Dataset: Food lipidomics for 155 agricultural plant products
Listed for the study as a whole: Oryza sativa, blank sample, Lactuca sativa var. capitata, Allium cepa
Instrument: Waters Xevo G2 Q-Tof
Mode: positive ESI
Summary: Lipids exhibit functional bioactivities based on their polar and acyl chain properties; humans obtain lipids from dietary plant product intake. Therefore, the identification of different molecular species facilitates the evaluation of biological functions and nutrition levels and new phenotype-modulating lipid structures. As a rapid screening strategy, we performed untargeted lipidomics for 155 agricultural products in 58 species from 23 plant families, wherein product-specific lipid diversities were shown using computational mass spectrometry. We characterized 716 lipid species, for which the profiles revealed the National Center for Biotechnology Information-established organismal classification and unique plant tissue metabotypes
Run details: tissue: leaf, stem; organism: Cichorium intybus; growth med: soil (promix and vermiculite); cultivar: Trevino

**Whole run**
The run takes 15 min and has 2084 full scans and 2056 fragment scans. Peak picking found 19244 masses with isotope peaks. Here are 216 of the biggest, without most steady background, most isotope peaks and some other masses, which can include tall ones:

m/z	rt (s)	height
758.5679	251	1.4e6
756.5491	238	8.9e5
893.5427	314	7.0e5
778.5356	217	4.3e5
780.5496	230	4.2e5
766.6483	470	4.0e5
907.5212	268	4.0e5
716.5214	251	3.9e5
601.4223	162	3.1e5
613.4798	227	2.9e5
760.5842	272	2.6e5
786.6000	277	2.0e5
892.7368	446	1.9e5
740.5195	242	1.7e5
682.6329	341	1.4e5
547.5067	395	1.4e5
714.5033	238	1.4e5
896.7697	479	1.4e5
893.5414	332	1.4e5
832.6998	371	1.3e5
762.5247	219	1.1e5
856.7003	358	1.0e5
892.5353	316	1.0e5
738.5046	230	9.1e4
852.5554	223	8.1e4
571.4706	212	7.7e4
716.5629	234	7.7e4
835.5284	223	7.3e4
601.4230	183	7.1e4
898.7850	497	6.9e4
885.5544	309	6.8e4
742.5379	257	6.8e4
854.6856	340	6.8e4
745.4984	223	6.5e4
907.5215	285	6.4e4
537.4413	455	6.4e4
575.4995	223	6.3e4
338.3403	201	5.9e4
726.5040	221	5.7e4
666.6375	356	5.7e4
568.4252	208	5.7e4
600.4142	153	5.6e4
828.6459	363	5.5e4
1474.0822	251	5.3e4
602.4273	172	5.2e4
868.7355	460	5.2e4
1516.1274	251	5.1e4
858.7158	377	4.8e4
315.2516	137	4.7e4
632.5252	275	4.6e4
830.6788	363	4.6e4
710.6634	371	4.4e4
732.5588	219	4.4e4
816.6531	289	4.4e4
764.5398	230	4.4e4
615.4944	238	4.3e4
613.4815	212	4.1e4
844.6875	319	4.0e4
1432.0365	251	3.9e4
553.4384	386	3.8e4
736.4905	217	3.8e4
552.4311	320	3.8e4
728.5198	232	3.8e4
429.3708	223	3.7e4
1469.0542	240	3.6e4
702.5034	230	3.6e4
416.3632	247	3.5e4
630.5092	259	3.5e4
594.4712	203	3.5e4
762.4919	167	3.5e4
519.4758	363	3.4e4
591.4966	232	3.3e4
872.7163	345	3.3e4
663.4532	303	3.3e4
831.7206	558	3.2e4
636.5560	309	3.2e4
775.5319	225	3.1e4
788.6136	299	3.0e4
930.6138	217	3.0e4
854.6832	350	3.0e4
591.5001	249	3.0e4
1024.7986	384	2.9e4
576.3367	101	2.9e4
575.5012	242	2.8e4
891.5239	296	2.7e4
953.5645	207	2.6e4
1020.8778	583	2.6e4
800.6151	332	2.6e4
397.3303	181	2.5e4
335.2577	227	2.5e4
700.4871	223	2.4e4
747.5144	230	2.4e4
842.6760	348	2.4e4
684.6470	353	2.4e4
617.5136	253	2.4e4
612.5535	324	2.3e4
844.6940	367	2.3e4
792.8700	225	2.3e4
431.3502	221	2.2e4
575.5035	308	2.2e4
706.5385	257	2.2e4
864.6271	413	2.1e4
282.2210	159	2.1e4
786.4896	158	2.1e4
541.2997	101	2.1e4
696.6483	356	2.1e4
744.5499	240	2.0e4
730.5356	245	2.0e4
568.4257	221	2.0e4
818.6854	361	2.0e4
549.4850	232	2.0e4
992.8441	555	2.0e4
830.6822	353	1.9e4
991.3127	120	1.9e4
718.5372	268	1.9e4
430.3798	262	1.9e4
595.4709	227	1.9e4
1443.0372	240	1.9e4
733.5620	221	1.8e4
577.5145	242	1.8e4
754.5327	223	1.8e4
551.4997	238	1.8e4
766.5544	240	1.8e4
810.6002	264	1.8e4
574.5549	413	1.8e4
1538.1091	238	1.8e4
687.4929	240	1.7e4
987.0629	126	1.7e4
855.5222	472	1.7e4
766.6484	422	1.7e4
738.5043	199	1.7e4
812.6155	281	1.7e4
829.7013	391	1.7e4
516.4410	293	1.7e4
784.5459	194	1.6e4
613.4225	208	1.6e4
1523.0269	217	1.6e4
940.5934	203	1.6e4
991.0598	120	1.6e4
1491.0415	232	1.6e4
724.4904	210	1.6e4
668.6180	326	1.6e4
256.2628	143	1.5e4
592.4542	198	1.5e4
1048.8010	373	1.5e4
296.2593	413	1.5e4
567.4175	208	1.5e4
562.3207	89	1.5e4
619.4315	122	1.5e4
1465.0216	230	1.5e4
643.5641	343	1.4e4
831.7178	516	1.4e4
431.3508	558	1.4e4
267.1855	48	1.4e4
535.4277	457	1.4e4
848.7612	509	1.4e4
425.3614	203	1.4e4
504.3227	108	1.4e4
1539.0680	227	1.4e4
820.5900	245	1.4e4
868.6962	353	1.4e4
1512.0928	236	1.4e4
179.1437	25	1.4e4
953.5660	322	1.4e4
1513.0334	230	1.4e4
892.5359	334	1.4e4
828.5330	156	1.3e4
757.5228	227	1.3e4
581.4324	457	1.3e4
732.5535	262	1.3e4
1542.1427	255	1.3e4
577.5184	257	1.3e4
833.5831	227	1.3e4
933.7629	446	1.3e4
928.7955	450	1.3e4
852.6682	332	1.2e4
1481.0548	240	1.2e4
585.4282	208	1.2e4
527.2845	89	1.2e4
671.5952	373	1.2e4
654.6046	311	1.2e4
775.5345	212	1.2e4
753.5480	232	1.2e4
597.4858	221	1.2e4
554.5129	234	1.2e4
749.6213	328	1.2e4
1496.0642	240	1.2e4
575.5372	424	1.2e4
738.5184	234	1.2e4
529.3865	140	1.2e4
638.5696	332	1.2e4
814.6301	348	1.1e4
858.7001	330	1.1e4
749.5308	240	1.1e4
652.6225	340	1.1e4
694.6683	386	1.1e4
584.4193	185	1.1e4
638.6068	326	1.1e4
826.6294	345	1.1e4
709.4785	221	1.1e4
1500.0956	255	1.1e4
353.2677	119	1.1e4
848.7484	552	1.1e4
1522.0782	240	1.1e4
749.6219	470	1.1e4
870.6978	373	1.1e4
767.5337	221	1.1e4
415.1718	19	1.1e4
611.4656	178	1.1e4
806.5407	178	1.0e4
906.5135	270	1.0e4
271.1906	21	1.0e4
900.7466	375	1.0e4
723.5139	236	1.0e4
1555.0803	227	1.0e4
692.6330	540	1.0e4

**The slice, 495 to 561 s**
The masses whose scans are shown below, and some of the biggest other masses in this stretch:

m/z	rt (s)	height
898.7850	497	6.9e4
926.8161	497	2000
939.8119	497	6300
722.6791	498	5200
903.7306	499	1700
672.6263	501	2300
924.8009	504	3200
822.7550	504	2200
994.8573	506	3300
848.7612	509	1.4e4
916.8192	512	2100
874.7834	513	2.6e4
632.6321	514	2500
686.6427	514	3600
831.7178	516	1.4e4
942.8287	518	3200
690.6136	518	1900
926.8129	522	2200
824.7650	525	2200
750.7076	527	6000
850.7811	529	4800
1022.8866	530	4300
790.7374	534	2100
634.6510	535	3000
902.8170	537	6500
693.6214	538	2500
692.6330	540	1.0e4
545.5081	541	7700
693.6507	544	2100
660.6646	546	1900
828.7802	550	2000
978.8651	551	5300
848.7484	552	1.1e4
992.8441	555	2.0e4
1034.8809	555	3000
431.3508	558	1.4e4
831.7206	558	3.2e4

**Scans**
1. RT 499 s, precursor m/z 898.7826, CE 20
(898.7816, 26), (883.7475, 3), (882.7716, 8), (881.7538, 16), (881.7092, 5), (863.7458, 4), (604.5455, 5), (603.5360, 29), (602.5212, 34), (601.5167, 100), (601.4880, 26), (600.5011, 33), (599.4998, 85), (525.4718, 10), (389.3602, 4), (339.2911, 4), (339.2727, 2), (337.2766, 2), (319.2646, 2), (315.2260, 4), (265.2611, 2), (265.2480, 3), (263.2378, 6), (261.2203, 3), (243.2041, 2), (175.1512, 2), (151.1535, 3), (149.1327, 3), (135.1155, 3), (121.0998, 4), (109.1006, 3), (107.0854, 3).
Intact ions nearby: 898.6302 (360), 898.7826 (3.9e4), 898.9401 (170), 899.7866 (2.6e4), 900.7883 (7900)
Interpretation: The ion is C57H104NO6+. Estimated probability 0.97. Class: Glycerolipids. A better scan would help confirm this.
Fragment ions: 263.2378 = C18H31O+; 339.2911 = C21H39O3+; 599.4998 = C39H67O4+; 601.5167 = C39H69O4+; 603.5360 = C39H71O4+; 881.7538 = C57H101O6+ (NH3 lost); 898.7816 = C57H104NO6+ (precursor)

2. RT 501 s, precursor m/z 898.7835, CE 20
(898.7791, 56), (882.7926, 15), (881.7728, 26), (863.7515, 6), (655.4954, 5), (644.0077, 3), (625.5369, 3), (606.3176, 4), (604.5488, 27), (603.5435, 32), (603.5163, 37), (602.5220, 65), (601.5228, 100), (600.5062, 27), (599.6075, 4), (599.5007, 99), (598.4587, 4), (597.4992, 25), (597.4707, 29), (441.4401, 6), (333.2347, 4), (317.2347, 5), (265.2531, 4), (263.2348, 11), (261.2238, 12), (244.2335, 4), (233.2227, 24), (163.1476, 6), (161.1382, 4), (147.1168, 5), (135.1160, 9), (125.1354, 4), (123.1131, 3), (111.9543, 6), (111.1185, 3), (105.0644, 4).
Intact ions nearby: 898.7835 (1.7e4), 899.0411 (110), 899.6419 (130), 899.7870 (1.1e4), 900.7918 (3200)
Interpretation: The ion is C57H104NO6+. Estimated probability 0.93. Class: Glycerolipids. A better scan would help confirm this.
Fragment ions: 135.1160 = C10H15+; 147.1168 = C11H15+; 163.1476 = C12H19+; 599.5007 = C39H67O4+; 601.5228 = C39H69O4+; 604.5488 = C35H74NO6+; 863.7515 = C57H99O5+ (H2O + NH3 lost); 898.7791 = C57H104NO6+ (precursor)

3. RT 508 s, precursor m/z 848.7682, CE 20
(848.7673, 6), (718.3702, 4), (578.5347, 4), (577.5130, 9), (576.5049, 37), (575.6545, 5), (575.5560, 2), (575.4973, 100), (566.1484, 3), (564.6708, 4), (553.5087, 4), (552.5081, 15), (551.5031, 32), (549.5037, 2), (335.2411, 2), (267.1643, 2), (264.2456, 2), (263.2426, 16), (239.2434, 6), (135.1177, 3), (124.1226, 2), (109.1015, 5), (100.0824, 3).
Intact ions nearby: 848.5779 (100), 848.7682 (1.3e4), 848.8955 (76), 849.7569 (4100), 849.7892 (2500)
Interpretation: The ion is C53H102NO6+. A better scan would help confirm this. Much of the strong signal is not assigned to this ion.

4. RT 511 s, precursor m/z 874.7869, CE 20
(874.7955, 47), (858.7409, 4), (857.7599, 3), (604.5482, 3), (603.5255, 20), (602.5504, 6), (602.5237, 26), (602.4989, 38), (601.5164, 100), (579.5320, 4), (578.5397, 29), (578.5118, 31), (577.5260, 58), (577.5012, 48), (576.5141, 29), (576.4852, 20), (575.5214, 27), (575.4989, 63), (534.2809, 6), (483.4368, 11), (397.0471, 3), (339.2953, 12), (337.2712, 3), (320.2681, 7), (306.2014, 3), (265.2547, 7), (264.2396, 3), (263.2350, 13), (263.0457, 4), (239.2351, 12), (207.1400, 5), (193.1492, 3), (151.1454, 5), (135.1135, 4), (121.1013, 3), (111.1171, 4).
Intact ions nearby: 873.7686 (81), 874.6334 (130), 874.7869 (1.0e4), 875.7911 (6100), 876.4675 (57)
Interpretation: The ion is C55H104NO6+. A better scan would help confirm this.

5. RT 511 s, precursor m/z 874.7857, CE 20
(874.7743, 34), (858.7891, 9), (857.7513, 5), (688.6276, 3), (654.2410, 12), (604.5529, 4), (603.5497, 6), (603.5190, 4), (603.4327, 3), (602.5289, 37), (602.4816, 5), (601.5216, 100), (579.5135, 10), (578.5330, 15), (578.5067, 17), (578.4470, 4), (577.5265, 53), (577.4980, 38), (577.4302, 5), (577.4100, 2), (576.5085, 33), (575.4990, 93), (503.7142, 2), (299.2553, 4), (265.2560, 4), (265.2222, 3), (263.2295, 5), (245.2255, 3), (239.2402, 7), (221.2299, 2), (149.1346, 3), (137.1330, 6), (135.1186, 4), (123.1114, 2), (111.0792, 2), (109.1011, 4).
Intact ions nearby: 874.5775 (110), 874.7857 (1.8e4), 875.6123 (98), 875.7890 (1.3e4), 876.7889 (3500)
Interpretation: The ion is C55H104NO6+. A better scan would help confirm this.

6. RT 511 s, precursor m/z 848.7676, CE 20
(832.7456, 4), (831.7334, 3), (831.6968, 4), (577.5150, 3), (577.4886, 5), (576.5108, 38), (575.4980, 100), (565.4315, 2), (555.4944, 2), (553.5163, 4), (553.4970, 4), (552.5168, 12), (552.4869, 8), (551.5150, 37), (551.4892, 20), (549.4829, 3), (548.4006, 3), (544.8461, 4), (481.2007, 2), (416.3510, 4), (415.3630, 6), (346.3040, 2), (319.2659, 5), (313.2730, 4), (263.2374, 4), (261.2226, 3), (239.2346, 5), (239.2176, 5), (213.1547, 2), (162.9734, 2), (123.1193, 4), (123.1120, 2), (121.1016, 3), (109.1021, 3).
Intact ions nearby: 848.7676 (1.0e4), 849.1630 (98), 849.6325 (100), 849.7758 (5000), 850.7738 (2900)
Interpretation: The ion is C53H102NO6+. A better scan would help confirm this.

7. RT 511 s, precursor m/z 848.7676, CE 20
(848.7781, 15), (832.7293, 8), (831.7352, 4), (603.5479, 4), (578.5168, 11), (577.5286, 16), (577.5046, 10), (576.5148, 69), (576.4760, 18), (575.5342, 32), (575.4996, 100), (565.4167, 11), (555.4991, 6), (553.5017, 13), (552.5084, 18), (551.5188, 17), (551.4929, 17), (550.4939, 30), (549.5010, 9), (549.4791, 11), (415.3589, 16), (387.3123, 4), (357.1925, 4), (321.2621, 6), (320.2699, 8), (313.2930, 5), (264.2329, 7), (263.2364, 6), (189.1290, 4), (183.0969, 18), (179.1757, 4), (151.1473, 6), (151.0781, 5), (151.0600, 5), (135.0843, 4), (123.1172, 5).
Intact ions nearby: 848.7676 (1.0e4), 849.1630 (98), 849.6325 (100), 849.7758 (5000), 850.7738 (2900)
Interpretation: Tentative composition C53H102NO6+.
Fragment ions: 123.1172 = C9H15+; 151.0600 = C5H11O5+; 151.1473 = C11H19+; 263.2364 = C18H31O+; 264.2329 = C17H30NO+; 321.2621 = C17H37O5+; 415.3589 = C28H47O2+; 549.4791 = C34H63NO4+•; 555.4991 = C34H67O5+; 575.4996 = C37H67O4+; 576.4760 = C36H64O5+•; 576.5148 = C37H68O4+•; 848.7781 = C53H102NO6+ (precursor)

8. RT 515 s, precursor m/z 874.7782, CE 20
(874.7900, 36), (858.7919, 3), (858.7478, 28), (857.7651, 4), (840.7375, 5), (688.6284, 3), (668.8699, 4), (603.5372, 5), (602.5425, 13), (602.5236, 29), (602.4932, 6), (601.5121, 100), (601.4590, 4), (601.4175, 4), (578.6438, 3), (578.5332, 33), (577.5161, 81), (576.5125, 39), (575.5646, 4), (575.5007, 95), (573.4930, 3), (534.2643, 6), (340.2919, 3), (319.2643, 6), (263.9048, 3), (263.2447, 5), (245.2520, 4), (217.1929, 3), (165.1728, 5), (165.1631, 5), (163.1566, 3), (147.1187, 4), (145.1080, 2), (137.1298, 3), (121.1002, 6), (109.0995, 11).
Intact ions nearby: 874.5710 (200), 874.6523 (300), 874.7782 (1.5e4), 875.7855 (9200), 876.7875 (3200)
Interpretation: The ion is C55H104NO6+. Estimated probability 1.00. Class: Glycerolipids.
Fragment ions: 121.1002 = C9H13+; 165.1631 = C12H21+; 319.2643 = C21H35O2+; 575.5007 = C37H67O4+; 576.5125 = C37H68O4+•; 577.5161 = C37H69O4+; 602.5236 = C39H70O4+•; 603.5372 = C39H71O4+; 874.7900 = C55H104NO6+ (precursor)

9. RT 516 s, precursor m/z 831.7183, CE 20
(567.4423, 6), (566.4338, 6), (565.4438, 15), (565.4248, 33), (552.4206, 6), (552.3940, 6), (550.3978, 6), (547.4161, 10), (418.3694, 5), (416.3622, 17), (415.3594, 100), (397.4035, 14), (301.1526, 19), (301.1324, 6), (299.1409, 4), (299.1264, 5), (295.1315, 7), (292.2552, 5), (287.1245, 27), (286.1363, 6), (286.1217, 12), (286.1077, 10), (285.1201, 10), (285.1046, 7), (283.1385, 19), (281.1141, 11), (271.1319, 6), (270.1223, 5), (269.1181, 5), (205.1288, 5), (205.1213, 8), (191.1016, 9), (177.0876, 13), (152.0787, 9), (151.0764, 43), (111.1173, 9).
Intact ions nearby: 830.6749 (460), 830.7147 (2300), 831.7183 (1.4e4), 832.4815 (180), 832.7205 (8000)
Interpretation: Low-mass fragments fit 151.0764 C9H11O2+, 111.1173 C8H15+.

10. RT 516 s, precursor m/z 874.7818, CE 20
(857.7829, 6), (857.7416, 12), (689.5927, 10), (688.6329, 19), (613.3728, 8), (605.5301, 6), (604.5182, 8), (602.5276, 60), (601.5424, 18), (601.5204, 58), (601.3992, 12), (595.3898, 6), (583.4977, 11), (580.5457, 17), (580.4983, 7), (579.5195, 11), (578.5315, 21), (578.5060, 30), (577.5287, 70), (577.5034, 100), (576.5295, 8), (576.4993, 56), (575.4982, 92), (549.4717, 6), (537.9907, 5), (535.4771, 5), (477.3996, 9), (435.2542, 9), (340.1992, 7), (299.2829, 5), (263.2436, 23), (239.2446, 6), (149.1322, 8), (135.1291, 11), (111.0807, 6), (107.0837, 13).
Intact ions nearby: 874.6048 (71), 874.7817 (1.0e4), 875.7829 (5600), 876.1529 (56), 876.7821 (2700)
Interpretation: The ion is C55H104NO6+. Estimated probability 0.95. Class: Glycerolipids. A better scan would help confirm this.
Fragment ions: 111.0807 = C7H11O+; 149.1322 = C11H17+; 576.4993 = C36H66NO4+; 577.5034 = C36H67NO4+•; 601.5204 = C39H69O4+; 601.5424 = C36H73O6+; 602.5276 = C39H70O4+•; 688.6329 = C45H84O4+•

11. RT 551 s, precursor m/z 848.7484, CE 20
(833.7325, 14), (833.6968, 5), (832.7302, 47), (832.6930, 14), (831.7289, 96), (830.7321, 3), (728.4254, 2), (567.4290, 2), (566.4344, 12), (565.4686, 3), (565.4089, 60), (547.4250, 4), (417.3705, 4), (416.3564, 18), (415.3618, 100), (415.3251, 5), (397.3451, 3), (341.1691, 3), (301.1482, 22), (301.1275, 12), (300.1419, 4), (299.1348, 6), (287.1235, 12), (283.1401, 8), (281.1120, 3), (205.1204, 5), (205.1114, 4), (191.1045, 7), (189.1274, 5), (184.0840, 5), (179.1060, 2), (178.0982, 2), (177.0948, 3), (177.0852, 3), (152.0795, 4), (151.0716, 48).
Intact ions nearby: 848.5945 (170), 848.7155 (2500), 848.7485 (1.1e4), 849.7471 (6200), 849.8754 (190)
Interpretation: Tentative composition C56H98NO4+. Another ion of the same compound would help confirm this.

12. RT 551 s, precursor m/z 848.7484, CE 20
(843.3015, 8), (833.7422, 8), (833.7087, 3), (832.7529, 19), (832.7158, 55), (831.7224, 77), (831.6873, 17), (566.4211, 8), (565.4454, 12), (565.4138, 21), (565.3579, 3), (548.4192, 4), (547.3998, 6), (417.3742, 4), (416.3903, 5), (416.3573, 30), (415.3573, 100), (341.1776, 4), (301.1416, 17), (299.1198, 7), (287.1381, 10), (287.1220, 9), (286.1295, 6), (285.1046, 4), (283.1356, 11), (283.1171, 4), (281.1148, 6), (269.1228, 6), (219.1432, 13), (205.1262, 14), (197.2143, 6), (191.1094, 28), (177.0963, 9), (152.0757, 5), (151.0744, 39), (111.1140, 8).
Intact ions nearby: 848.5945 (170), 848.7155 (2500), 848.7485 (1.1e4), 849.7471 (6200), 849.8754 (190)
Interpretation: Tentative composition C56H98NO4+. A better scan would help confirm this. Estimated probability 0.81.
Fragment ions: 151.0744 = C9H11O2+; 301.1416 = C18H21O4+; 415.3573 = C28H47O2+; 416.3903 = C28H50NO+; 417.3742 = C28H49O2+; 565.4454 = C37H59NO3+•; 566.4211 = C36H56NO4+; 831.7224 = C56H95O4+ (NH3 lost); 832.7158 = C55H94NO4+ (CH4 lost)

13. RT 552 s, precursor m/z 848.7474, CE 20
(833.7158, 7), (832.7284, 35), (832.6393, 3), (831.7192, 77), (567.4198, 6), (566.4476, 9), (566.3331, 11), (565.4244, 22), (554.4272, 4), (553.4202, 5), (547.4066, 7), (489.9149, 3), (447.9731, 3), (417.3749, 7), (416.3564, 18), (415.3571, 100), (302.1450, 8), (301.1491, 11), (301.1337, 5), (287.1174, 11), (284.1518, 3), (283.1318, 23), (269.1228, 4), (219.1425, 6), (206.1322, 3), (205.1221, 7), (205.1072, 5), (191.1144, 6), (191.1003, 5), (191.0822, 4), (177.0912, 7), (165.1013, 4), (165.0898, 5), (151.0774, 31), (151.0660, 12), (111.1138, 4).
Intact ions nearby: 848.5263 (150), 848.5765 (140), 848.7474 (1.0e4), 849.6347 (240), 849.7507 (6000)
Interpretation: Likely formula C56H94O4 ([M+NH4]+, ion C56H98NO4+). A better scan would help confirm this. Estimated probability 0.77.
Chance of each structure for C56H94O4 [M+NH4]+: Cc1c(Oc2c(O)c(C)c(C)c3c2CCC(C)(CCCC(C)CCCC(C)CCCC(C)C)O3)cc2c(c1C)OC(C)(CCCC(C)CCCC(C)CCCC(C)C)CC2 17%; Cc1c(O)cc2c(c1C)OC(C)(CCCC(C)C(CCC(C)CCCC(C)C)c1c(O)c(C)c(C)c3c1CCC(C)(CCCC(C)CCCC(C)CCCC(C)C)O3)CC2 7%; Cc1cc(O)c(Cc2c(C)c3c(c(C)c2O)CCC(C)(CCCC(C)CCCC(C)CCCC(C)C)O3)c2c1OC(C)(CCCC(C)CCCC(C)CCCC(C)C)CC2 6%; Cc1c(C)c2c(c(-c3c(O)c(C)c(C)c4c3CCC(C)(CCCC(C)CCCC(C)CCCC(C)C)O4)c1O)CCC(C)(CCCC(C)CCCC(C)CCCC(C)C)O2 3%; Cc1cc(O)c(CCc2c(O)cc(C)c3c2CCC(C)(CCCC(C)CCCC(C)CCCC(C)C)O3)c2c1OC(C)(CCCC(C)CCCC(C)CCCC(C)C)CC2 3%; something else 64%
Fragment ions: 177.0912 = C11H13O2+; 205.1221 = C13H17O2+; 283.1318 = C18H19O3+; 415.3571 = C28H47O2+; 417.3749 = C28H49O2+; 565.4244 = C37H57O4+; 831.7192 = C56H95O4+ (NH3 lost); 832.7284 = C56H96O4+•

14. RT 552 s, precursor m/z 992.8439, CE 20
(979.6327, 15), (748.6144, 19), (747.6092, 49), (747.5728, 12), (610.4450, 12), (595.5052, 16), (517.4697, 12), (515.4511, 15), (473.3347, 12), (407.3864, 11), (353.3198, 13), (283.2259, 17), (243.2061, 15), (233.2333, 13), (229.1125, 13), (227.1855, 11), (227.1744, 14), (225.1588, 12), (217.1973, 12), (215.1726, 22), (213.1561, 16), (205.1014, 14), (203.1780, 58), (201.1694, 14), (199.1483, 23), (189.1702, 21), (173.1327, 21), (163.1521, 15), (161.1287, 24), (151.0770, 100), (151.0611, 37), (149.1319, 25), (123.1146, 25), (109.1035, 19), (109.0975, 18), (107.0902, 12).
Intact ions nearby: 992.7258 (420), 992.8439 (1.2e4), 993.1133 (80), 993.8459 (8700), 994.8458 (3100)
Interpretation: Low-mass fragments fit 173.1327 C13H17+, 149.1319 C11H17+.

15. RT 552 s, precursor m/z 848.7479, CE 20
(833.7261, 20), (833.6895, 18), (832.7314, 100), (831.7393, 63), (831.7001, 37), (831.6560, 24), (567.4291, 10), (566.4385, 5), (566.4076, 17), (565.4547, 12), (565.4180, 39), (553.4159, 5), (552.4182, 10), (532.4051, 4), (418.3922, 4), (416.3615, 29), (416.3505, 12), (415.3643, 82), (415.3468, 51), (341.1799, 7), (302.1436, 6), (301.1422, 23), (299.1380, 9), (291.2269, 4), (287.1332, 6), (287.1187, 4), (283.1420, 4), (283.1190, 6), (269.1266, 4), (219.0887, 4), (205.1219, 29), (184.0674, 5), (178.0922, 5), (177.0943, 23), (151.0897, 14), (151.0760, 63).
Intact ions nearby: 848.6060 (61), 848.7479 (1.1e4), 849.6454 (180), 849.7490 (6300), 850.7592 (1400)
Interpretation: Tentative composition C56H98NO4+. A better scan would help confirm this. Estimated probability 0.81.
Fragment ions: 151.0760 = C9H11O2+; 205.1219 = C13H17O2+; 301.1422 = C18H21O4+; 415.3468 = C27H45NO2+•; 418.3922 = C24H52NO4+; 552.4182 = C36H56O4+•; 832.7314 = C56H96O4+•; 833.7261 = C55H95NO4+•

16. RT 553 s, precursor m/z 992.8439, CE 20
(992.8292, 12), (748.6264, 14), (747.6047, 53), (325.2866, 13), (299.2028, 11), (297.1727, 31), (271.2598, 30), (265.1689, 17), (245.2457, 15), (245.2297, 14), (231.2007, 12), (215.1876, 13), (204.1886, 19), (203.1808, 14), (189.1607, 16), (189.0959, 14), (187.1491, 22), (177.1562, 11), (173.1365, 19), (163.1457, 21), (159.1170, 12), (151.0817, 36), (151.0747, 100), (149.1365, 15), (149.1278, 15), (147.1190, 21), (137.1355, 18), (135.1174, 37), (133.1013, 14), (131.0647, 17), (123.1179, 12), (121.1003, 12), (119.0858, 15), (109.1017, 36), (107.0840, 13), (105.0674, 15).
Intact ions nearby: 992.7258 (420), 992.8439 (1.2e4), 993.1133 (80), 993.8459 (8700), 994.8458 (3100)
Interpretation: Low-mass fragments fit 159.1170 C12H15+, 149.1278 C6H17N2O2+, 135.1174 C10H15+, 133.1013 C10H13+, 123.1179 C9H15+, 119.0858 C9H11+, 109.1017 C8H13+.

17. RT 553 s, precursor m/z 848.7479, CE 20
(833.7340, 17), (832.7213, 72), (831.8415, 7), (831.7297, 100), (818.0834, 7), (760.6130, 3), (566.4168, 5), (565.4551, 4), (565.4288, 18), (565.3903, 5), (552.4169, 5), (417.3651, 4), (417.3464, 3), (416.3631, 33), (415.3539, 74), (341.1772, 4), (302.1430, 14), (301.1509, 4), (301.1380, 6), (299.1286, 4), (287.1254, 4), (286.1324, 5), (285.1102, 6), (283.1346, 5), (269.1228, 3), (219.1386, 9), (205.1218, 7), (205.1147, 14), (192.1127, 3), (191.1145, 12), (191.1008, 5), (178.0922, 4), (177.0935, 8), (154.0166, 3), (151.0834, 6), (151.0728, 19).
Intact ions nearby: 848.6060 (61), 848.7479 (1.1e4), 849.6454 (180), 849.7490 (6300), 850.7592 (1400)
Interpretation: Tentative composition C56H98NO4+. Another ion of the same compound would help confirm this.

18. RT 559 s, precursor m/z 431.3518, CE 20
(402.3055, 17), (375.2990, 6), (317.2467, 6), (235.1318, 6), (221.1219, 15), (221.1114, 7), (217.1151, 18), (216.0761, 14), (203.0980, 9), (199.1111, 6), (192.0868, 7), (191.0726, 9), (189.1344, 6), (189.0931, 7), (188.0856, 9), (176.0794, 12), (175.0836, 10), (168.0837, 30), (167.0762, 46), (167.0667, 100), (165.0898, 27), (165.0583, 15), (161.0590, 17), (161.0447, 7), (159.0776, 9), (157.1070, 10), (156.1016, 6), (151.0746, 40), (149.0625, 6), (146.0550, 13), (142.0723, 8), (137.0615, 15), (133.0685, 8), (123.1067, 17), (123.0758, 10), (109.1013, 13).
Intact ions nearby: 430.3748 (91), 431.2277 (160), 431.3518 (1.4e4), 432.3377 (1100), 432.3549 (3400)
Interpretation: Tentative composition C28H47O3+. Much of the strong signal is not assigned to this ion.

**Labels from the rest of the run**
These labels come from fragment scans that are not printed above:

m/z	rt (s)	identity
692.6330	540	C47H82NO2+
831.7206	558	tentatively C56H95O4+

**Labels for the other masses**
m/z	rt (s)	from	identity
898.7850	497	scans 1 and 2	probably C57H104NO6+
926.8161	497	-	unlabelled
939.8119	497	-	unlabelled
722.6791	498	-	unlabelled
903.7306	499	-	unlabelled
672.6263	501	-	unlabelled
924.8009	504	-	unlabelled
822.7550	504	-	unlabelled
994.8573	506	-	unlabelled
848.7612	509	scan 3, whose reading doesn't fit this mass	unlabelled
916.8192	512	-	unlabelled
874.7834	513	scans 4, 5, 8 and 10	probably C55H104NO6+
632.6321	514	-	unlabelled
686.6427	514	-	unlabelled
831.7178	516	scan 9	unlabelled
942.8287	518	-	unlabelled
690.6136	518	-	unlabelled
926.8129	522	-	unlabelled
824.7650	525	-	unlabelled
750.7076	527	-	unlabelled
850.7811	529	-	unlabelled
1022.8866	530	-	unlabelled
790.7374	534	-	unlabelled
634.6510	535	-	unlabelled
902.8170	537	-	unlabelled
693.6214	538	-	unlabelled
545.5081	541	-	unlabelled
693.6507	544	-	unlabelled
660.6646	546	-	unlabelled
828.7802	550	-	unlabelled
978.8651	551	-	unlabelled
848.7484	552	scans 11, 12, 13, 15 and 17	probably C56H94O4 [M+NH4]+
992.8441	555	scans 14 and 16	unlabelled
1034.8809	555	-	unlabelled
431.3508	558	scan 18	tentatively C28H47O3+ (the spectrum may be mixed)